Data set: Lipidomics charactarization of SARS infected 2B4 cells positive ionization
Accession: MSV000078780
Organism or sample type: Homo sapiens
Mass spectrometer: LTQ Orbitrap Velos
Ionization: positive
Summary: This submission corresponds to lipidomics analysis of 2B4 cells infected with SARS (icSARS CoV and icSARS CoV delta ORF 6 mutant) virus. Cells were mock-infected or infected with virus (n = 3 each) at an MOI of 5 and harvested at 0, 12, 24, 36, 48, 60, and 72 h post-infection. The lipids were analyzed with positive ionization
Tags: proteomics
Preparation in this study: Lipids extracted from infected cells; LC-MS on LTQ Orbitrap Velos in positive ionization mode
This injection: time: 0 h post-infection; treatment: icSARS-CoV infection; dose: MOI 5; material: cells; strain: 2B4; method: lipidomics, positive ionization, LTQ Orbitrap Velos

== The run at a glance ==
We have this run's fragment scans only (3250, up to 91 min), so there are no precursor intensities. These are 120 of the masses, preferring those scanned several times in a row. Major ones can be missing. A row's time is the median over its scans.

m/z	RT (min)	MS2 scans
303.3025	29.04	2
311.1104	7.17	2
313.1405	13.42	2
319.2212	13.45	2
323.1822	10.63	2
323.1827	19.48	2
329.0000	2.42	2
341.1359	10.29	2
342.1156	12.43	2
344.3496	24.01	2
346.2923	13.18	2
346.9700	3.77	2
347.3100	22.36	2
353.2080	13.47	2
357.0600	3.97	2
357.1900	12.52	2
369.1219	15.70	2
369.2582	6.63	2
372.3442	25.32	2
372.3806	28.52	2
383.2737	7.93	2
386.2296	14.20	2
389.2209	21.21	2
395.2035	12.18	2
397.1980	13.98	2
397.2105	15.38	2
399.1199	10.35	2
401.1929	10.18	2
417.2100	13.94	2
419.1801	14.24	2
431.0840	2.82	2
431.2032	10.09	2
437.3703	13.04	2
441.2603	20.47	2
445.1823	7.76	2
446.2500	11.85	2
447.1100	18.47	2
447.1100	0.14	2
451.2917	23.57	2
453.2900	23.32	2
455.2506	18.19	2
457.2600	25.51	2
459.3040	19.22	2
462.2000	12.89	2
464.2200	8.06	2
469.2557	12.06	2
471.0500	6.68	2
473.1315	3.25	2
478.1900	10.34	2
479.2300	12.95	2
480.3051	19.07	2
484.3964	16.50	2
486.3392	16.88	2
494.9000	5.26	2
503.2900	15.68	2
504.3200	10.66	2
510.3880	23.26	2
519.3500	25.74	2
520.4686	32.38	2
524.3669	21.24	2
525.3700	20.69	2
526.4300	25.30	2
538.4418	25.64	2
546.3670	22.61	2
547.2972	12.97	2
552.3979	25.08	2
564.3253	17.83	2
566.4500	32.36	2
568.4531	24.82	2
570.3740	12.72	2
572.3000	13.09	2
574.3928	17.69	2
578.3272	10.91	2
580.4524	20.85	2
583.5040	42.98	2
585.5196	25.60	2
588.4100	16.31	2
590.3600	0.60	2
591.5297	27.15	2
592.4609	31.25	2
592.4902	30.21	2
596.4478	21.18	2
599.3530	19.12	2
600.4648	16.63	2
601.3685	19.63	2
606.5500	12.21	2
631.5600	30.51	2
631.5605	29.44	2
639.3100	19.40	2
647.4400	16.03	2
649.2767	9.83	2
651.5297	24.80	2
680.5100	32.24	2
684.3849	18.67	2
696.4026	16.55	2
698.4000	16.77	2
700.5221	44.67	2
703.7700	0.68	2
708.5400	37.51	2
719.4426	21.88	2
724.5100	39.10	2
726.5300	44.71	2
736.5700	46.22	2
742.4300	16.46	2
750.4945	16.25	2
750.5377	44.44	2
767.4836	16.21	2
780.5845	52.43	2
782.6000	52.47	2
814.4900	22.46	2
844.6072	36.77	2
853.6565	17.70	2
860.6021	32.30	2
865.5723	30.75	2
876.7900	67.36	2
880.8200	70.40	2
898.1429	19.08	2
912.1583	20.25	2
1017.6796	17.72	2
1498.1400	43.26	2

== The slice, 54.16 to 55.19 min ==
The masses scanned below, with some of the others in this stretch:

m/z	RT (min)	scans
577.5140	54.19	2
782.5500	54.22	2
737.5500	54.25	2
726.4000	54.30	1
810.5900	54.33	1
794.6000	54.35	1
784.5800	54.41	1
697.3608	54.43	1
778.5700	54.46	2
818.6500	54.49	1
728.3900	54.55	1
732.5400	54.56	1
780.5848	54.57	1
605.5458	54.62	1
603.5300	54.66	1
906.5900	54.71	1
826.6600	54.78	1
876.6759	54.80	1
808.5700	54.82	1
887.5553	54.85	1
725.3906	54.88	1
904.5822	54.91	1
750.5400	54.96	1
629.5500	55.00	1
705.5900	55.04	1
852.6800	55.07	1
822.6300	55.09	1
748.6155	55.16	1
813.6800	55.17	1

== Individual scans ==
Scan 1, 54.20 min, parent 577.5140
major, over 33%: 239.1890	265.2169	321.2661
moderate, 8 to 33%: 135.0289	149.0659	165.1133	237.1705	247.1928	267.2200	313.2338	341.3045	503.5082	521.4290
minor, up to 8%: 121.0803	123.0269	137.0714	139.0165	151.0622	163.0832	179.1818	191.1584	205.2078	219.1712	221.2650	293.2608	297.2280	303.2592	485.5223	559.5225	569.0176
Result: Tentative composition C37H69O4+. This scan alone may not settle the call.

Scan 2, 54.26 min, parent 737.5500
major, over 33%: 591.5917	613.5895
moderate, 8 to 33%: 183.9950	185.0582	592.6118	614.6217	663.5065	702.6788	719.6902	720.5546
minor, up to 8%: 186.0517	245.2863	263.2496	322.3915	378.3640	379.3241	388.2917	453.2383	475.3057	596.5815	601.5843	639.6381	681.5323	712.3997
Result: Tentative composition C42H78N2O6P+. This scan alone may not settle the call.

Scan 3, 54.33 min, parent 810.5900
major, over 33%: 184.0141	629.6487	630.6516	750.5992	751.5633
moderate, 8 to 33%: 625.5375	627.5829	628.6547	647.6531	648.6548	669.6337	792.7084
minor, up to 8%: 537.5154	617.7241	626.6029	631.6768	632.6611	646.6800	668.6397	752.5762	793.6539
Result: Tentative composition C46H85NO8P+. This scan alone may not settle the call.

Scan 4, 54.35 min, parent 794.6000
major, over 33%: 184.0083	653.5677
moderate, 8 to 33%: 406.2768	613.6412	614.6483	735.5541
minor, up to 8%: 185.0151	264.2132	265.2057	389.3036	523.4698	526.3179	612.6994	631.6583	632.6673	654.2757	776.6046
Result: Tentative composition C46H85NO7P+. This scan alone may not settle the call.

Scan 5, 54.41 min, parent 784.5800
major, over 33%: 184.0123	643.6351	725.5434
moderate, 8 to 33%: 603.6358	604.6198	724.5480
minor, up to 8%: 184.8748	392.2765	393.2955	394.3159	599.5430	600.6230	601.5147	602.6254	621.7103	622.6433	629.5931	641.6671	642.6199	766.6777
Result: Tentative composition C44H83NO8P+.
Annotated peaks: 725.5434 C42H78O7P+ (C2H5NO lost) | 601.5147 C39H69O4+ (C5H14NO4P lost) | 393.2955 C24H41O4+ | 392.2765 C23H38NO4+

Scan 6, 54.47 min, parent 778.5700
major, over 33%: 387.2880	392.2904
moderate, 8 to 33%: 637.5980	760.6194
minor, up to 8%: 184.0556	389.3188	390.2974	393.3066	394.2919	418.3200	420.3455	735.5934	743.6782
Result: Ion formula C45H81NO7P+; adduct and structure open.
Annotated peaks: 390.2974 C24H40NO3+ | 387.2880 C25H39O3+

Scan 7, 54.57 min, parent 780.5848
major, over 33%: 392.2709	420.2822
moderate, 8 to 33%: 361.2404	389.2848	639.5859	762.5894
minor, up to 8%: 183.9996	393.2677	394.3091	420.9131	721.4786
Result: Ion formula C45H83NO7P+; adduct and structure open. Class: Glycerophospholipids. This scan alone may not settle the call.
Annotated peaks: 420.2822 C21H43NO5P+

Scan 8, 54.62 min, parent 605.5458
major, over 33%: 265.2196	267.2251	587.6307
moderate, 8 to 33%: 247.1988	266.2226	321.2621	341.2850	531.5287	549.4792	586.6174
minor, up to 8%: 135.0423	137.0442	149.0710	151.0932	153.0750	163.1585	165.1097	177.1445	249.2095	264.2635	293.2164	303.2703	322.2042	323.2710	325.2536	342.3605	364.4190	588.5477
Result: Ion formula C39H73O4+; adduct and structure open. This scan alone may not settle the call.

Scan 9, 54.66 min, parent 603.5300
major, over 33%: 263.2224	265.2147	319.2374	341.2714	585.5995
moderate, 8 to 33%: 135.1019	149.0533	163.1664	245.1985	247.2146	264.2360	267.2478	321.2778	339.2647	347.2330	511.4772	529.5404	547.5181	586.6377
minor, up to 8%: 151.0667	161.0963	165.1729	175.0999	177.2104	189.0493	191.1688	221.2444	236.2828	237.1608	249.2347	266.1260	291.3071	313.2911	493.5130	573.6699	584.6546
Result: Tentative composition C39H71O4+.

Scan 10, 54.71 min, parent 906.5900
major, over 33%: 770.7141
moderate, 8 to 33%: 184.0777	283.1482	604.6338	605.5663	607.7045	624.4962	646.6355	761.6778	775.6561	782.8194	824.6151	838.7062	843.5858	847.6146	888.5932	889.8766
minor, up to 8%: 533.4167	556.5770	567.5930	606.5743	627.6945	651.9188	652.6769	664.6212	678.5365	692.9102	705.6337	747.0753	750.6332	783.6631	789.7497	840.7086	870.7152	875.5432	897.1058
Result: Tentative composition C47H87NO13P+. What was isolated is the M+2 isotope of that ion.

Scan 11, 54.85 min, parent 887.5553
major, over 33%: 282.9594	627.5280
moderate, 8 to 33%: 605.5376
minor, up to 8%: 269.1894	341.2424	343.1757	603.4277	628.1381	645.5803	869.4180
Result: C45H85NaO13P+; most likely C45H85O13P as [M+Na]+. No structure assigned. This scan alone may not settle the call.

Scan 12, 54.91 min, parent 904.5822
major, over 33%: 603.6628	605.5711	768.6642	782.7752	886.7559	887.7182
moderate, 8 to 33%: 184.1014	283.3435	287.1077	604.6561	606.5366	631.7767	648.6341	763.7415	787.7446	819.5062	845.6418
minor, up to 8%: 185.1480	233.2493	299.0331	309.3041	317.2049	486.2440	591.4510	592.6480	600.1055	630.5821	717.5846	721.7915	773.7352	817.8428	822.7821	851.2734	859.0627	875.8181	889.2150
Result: Tentative composition C47H87NO13P+. This scan alone may not settle the call. Some main peaks are unassigned, so the spectrum may be mixed.

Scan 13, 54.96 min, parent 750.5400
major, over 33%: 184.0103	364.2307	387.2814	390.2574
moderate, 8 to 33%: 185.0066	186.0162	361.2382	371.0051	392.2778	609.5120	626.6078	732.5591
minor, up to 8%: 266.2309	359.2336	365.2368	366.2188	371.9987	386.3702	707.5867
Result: Tentative composition C43H77NO7P+.

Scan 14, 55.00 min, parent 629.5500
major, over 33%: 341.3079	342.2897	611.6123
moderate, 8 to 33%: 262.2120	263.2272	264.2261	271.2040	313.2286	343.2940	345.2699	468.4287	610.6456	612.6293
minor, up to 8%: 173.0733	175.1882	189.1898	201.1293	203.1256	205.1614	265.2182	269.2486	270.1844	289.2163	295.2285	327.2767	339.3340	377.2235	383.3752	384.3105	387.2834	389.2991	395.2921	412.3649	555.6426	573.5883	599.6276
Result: Tentative composition C41H73O4+. This scan alone may not settle the call.

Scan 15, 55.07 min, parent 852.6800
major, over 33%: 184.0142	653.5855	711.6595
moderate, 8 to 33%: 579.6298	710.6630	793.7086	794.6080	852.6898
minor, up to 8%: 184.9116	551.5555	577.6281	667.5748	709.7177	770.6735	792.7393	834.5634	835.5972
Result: Tentative composition C50H95NO7P+.
Annotated peaks: 711.6595 C48H87O3+ (C2H8NO4P lost) | 184.0142 C7H7NO3P+

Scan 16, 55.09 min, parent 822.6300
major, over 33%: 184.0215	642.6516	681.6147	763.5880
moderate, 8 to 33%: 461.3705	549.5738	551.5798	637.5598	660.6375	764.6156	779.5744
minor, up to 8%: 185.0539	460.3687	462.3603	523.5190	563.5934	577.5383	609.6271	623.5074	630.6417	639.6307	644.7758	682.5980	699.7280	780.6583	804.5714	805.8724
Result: Tentative composition C48H89NO7P+. This scan alone may not settle the call.

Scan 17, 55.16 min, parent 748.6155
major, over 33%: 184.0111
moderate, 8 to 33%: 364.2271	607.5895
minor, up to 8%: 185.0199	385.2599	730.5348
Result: Ion formula C42H87NO7P+; adduct and structure open. This scan alone may not settle the call.

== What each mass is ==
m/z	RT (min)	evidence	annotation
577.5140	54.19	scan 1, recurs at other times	tentatively C37H69O4+ (perhaps background, or a peak's tail)
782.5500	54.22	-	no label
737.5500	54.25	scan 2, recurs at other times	tentatively C42H78N2O6P+ (perhaps background, or a peak's tail)
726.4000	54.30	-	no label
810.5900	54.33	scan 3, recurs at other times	tentatively C46H85NO8P+ (perhaps background, or a peak's tail)
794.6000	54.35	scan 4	tentatively C46H85NO7P+
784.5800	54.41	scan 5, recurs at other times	tentatively C44H83NO8P+ (perhaps background, or a peak's tail)
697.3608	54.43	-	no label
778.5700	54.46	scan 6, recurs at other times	C45H81NO7P+ (perhaps background, or a peak's tail)
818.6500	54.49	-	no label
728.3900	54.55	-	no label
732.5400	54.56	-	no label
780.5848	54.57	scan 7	probably C45H83NO7P+
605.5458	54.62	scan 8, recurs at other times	probably C39H73O4+ (perhaps background, or a peak's tail)
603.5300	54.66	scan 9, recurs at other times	tentatively C39H71O4+ (perhaps background, or a peak's tail)
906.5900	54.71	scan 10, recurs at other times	perhaps an isotope peak of C47H87NO13P+ (perhaps background, or a peak's tail)
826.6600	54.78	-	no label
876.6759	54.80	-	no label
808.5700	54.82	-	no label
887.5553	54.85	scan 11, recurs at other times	probably C45H85O13P [M+Na]+ (perhaps background, or a peak's tail)
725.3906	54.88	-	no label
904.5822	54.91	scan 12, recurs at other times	tentatively C47H87NO13P+ (the spectrum may be mixed) (perhaps background, or a peak's tail)
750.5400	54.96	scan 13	tentatively C43H77NO7P+
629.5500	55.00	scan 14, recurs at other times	tentatively C41H73O4+ (perhaps background, or a peak's tail)
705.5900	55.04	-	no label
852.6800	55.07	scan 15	tentatively C50H95NO7P+
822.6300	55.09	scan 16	tentatively C48H89NO7P+
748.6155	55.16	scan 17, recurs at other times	probably C42H87NO7P+ (perhaps background, or a peak's tail)
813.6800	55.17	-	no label